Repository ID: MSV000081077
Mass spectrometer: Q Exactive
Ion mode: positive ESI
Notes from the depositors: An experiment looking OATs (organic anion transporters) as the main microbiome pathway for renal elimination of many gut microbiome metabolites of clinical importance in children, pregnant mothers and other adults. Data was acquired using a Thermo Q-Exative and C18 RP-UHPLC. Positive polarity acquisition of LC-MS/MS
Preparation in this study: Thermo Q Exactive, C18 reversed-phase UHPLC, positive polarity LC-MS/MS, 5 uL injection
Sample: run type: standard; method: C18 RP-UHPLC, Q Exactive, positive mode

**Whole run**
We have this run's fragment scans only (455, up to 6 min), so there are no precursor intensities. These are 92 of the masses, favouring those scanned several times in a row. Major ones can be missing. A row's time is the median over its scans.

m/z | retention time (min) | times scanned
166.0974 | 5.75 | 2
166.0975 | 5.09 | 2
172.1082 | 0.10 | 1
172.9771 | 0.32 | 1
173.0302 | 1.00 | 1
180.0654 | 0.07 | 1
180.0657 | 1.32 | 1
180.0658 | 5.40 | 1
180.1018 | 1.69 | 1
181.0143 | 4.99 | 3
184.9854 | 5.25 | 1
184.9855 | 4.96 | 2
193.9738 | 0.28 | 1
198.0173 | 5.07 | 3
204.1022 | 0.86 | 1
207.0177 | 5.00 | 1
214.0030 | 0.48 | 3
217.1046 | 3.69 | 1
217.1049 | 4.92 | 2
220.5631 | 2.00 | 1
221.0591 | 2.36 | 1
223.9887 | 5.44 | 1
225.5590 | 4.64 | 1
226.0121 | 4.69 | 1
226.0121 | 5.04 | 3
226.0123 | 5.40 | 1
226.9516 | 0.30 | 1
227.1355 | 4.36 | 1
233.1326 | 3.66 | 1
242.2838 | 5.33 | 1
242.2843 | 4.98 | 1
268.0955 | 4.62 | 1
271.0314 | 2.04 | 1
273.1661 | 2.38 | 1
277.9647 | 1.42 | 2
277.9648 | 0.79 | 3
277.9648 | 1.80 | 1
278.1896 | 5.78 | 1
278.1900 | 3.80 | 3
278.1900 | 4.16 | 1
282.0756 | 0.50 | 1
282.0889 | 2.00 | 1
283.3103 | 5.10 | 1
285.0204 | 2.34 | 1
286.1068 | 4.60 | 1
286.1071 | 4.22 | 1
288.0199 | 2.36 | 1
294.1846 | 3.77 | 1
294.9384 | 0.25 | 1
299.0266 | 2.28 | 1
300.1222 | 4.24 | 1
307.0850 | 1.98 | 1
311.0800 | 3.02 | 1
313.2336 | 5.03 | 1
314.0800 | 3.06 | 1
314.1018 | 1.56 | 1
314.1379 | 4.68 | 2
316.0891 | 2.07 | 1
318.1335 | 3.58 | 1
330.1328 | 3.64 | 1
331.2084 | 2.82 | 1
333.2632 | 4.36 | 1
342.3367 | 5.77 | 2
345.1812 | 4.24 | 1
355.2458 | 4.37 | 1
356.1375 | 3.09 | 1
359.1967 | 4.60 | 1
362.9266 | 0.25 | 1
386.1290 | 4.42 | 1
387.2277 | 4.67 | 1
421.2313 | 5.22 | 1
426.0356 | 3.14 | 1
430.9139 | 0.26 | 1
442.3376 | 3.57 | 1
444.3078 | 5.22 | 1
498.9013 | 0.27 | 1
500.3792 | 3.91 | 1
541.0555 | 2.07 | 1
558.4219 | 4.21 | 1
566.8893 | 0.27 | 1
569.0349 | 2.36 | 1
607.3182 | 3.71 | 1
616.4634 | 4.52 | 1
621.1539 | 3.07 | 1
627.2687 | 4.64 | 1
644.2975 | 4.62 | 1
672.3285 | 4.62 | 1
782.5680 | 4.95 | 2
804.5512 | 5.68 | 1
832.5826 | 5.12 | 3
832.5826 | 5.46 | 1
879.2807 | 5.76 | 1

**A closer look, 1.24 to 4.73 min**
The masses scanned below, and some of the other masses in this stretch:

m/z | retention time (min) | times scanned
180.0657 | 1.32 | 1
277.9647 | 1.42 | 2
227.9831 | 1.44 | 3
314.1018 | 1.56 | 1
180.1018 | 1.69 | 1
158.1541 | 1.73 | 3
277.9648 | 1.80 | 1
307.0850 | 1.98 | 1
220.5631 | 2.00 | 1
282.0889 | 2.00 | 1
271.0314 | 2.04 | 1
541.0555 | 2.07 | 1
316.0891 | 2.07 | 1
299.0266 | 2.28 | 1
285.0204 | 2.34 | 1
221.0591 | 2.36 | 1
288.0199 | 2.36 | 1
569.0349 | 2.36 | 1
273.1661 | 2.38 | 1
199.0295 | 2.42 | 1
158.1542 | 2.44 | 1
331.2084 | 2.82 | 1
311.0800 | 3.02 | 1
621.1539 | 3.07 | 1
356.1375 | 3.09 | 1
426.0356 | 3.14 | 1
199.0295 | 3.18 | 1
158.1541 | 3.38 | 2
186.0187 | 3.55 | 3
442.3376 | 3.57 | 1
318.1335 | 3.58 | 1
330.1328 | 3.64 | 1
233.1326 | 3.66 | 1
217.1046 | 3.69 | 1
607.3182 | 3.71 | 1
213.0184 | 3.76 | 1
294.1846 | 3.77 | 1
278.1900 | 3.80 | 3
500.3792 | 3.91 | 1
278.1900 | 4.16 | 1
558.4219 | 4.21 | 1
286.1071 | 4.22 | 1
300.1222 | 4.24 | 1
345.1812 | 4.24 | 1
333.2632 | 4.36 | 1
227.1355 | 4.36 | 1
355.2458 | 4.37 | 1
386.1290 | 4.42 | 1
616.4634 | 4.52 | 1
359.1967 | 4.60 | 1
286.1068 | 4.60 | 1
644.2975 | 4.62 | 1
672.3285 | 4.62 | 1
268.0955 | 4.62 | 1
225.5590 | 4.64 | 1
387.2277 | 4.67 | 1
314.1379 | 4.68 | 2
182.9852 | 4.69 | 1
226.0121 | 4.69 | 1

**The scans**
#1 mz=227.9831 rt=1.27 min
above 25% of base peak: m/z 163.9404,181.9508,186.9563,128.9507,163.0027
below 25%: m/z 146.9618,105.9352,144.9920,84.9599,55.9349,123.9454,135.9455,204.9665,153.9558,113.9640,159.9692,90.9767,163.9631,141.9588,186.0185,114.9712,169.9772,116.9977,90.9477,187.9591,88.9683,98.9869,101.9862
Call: Reads as inorganic or metal-containing ion.

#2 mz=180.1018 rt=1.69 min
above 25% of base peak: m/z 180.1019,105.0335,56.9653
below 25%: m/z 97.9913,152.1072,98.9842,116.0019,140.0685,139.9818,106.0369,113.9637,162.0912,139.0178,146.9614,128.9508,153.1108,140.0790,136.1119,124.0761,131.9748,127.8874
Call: Ion C10H14NO2+, likely [M+H]+ of C10H13NO2; structure open.

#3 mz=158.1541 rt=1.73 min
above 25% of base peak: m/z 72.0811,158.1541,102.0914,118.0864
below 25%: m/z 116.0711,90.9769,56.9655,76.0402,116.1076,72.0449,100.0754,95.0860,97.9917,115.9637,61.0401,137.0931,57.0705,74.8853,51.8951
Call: Ion C9H20NO+, likely [M+H]+ of C9H19NO; structure open.
Peak assignments:
72.0449 C3H6NO+
72.0811 C4H10N+
95.0860 C7H11+
100.0754 C5H10NO+
102.0914 C5H12NO+
116.1076 C6H14NO+
158.1541 C9H20NO+ precursor

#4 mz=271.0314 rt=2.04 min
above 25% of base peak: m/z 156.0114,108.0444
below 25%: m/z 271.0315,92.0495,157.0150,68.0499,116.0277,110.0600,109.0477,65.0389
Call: Neutral formula C9H10N4O2S2 ([M+H]+); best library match sulfamethizole, SMILES Cc1nnc(NS(=O)(=O)c2ccc(N)cc2)s1.
Peak assignments:
92.0495 C6H6N+ from *c1ccc(N)cc1
108.0444 C6H6NO+
110.0600 C6H8NO+
116.0277 C3H6N3S+
156.0114 C6H6NO2S+ from *S(=O)(=O)c1ccc(N)cc1
271.0315 C9H11N4O2S2+ precursor

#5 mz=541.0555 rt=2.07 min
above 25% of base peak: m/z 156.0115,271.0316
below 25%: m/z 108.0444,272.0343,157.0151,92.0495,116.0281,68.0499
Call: Comes out with scan 4, and together they fit one molecule, C9H10N4O2S2, as [M+H]+ there and [2M+H]+ here. From this scan alone: The ion at 271.0316 would be the monomer if this is a proton-bound dimer.

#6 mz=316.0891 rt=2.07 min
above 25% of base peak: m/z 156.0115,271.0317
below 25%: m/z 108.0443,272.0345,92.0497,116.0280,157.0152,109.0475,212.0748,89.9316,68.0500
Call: Precursor loses C2H7N to 271.0317.

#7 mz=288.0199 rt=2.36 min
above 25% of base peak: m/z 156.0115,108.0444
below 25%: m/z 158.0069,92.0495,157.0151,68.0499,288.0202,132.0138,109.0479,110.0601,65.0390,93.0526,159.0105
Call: [M+H]+ of C10H10ClN3O3S; best candidate, uncertain: Cc1onc(NS(=O)(=O)c2ccc(N)cc2)c1Cl.
Peak assignments:
92.0495 C6H6N+
108.0444 C6H6NO+
156.0115 C6H6NO2S+
288.0202 C10H11ClN3O3S+ precursor
Candidates for C10H10ClN3O3S [M+H]+, with the chance of each:
Cc1onc(NS(=O)(=O)c2ccc(N)cc2)c1Cl, p=0.67
other, p=0.33

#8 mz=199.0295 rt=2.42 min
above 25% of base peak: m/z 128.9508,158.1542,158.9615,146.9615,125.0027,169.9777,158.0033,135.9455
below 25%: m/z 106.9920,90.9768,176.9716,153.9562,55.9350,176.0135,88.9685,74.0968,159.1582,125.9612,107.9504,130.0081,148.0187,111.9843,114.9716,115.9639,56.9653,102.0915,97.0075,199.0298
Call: Likely iron adduct ion: FeC7H13NO2+.

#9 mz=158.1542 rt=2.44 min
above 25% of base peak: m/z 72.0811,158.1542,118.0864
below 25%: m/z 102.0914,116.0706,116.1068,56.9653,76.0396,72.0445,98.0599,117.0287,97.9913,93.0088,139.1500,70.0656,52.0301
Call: Ion C9H20NO+, likely [M+H]+ of C9H19NO; structure open.
Peak assignments:
72.0445 C3H6NO+
72.0811 C4H10N+
102.0914 C5H12NO+
116.1068 C6H14NO+
158.1542 C9H20NO+ precursor

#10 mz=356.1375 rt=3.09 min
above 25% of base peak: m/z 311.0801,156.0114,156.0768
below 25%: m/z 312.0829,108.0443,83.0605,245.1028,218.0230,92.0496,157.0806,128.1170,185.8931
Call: Precursor loses C2H7N to 311.0801.

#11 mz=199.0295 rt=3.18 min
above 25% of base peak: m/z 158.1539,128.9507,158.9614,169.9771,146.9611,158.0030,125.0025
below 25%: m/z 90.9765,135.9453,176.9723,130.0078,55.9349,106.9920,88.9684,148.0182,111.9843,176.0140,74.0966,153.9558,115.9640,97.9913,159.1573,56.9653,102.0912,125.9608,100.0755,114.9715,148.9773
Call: Likely iron adduct ion: FeC7H13NO2+.

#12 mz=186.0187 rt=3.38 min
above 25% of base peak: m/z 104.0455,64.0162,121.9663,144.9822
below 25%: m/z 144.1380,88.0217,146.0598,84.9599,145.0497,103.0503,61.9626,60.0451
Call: Unassigned.

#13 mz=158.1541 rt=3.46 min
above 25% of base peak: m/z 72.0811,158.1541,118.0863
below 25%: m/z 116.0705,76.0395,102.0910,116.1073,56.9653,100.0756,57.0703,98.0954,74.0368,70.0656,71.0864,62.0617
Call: Ion C9H20NO+, likely [M+H]+ of C9H19NO; structure open.
Peak assignments:
72.0811 C4H10N+
100.0756 C5H10NO+
102.0910 C5H12NO+
116.1073 C6H14NO+
158.1541 C9H20NO+ precursor

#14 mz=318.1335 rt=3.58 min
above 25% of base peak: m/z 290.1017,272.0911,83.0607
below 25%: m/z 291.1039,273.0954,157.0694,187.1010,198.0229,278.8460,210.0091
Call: Precursor loses C2H4 to 290.1017, C2H6O to 272.0911.

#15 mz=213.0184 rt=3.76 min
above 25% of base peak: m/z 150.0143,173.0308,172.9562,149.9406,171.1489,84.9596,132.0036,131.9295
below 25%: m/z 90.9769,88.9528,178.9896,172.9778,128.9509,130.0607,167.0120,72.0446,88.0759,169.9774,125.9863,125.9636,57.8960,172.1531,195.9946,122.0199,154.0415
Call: Unknown.

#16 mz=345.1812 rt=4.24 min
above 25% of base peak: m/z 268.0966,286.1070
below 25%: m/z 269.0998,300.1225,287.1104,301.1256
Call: Ion formula probably C19H25N2O4+.
Peak assignments:
268.0966 C16H14NO3+
286.1070 C16H16NO4+
300.1225 C17H18NO4+
Candidates for C19H21NO4 [M+NH4]+, with the chance of each:
CCCOC(=O)c1cccc(N2C(=O)C3C4CCC(C4)C3C2=O)c1, p=0.12
CC(C)OC(=O)c1cccc(N2C(=O)C3C4CCC(C4)C3C2=O)c1, p=0.08
CC(C)OC(=O)c1cc2cc3c4c(c2oc1=O)CCCN4CCC3, p=0.04
other, p=0.76

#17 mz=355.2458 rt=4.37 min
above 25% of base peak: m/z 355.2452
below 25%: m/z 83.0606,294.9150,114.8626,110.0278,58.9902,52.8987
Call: Composition C18H36NaO5+; not identified further. Another ion of the same compound would help confirm this.

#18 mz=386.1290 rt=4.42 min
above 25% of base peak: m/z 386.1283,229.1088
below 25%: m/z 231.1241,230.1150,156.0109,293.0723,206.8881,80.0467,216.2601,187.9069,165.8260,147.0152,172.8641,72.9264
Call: Ion C18H20N5O3S+, likely [M+H]+ of C18H19N5O3S; structure open. This scan alone may not settle the call.
Peak assignments:
156.0109 C6H6NO2S+
229.1088 C12H13N4O+
231.1241 C12H15N4O+
293.0723 C15H11N5S+•
386.1283 C18H20N5O3S+ precursor
Candidates for C18H19N5O3S [M+H]+, with the chance of each:
Nc1ccc(S(=O)(=O)Nc2nc3ccccc3nc2N2CCOCC2)cc1, p=0.22
other, p=0.78

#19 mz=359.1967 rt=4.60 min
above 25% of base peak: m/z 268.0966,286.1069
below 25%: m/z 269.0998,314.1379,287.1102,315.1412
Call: Ion formula probably C20H27N2O4+. Some main peaks are unassigned, so the spectrum may be mixed.

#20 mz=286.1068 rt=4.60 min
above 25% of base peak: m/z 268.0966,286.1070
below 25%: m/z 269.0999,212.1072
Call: [M+H]+ of C16H15NO4, probably Coumarin 343, O=C(O)c1cc2cc3c4c(c2oc1=O)CCCN4CCC3.
Peak assignments:
268.0966 C16H14NO3+
286.1070 C16H16NO4+ precursor
Candidates for C16H15NO4 [M+H]+, with the chance of each:
Coumarin 343, O=C(O)c1cc2cc3c4c(c2oc1=O)CCCN4CCC3, p=0.82
other, p=0.18

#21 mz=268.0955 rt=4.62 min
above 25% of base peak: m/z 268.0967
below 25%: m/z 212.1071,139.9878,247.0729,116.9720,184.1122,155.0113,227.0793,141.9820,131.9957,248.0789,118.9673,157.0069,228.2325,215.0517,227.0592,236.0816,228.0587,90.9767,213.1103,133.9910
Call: Ion formula probably C16H14NO3+. Another ion of the same compound would help confirm this.

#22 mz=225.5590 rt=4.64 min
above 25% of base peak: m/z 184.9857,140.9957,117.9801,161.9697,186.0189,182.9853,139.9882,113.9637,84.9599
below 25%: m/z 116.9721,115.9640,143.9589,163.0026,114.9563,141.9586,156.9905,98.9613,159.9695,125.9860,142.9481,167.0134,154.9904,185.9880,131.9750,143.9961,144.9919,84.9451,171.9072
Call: Reads as inorganic or metal-containing ion.

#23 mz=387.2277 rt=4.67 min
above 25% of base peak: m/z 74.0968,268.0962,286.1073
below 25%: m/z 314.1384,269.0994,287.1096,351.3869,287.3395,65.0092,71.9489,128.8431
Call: Ion C22H31N2O4+, likely [M+H]+ of C22H30N2O4; structure open.
Peak assignments:
74.0968 C4H12N+
286.1073 C16H16NO4+
314.1384 C18H20NO4+

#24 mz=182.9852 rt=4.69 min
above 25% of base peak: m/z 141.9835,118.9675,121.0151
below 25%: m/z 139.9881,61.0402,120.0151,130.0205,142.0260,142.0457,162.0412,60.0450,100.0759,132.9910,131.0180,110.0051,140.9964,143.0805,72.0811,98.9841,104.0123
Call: Not annotated.

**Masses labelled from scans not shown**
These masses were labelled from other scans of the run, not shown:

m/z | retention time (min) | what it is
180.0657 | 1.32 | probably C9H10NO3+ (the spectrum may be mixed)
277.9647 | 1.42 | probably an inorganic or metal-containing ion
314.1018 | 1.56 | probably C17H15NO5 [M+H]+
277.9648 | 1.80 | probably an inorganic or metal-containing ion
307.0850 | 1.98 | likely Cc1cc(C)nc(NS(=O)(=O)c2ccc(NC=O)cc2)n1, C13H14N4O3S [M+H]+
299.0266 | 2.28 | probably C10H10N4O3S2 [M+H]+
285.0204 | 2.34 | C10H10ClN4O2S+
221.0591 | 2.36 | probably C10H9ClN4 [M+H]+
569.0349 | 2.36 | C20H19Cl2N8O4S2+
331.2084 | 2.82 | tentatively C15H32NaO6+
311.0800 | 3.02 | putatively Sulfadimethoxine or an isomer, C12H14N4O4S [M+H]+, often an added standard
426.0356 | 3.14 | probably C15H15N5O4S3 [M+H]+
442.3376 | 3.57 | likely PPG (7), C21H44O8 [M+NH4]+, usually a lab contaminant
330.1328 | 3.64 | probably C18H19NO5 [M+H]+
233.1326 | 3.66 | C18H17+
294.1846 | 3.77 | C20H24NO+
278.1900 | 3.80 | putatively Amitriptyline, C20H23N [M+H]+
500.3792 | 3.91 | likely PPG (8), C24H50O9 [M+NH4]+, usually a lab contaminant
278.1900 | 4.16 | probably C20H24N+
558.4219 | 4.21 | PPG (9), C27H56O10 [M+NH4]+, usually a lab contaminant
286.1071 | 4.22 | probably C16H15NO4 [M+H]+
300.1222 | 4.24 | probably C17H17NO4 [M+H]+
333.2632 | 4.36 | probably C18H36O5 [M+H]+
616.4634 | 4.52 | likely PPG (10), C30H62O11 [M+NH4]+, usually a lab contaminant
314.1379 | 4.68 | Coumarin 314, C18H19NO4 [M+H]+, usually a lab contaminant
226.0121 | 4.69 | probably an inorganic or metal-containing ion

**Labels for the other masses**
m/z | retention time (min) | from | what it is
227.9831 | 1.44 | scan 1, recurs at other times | probably an inorganic or metal-containing ion (perhaps background, or a peak's tail)
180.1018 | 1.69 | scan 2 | probably C10H13NO2 [M+H]+
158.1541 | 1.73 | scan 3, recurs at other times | probably C9H19NO [M+H]+ (perhaps background, or a peak's tail)
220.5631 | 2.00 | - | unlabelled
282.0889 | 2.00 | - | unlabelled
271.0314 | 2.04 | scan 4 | putatively sulfamethizole, C9H10N4O2S2 [M+H]+, often an added standard
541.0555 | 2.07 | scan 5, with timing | probably [2M+H]+ of the molecule that gives 271.0314 (putatively sulfamethizole), often an added standard
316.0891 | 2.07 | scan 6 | unlabelled
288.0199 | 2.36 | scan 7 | tentatively Cc1onc(NS(=O)(=O)c2ccc(N)cc2)c1Cl, C10H10ClN3O3S [M+H]+, often an added standard
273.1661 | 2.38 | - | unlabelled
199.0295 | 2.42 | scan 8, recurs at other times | probably an iron adduct ion (perhaps background, or a peak's tail)
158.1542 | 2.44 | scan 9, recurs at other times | probably C9H19NO [M+H]+ (perhaps background, or a peak's tail)
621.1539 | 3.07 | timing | probably [2M+H]+ of the molecule that gives 311.0800 (putatively Sulfadimethoxine or an isomer), often an added standard
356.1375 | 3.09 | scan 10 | unlabelled
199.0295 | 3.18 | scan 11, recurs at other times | probably an iron adduct ion (perhaps background, or a peak's tail)
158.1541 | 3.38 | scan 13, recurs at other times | probably C9H19NO [M+H]+ (perhaps background, or a peak's tail)
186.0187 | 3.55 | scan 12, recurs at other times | unlabelled (perhaps background, or a peak's tail)
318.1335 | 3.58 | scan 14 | unlabelled
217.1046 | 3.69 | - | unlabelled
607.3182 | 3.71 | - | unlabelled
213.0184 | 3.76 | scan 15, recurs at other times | unlabelled (perhaps background, or a peak's tail)
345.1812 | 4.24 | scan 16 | tentatively C19H25N2O4+
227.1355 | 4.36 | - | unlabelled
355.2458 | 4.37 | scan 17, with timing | probably [M+Na]+ of the molecule that gives 333.2632 (C18H36O5)
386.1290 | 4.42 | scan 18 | probably C18H19N5O3S [M+H]+
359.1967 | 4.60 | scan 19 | tentatively C20H27N2O4+ (the spectrum may be mixed)
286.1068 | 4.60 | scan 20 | likely Coumarin 343, C16H15NO4 [M+H]+, usually a lab contaminant
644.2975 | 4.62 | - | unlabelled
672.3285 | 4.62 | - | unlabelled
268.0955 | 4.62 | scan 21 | tentatively C16H14NO3+
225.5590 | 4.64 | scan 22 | probably an inorganic or metal-containing ion
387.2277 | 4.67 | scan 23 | probably C22H30N2O4 [M+H]+
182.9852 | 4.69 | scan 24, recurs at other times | unlabelled (perhaps background, or a peak's tail)

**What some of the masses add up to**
- At 2.04 min, 2 masses probably come from one molecule, putatively sulfamethizole (C9H10N4O2S2), often an added standard: 271.0314 [M+H]+ and 541.0555 [2M+H]+.
- At 3.02 min, 2 masses probably come from one molecule, putatively Sulfadimethoxine or an isomer (C12H14N4O4S), often an added standard: 311.0800 [M+H]+ and 621.1539 [2M+H]+.
- At 4.36 min, 2 masses probably come from one molecule, C18H36O5: 333.2632 [M+H]+ and 355.2458 [M+Na]+.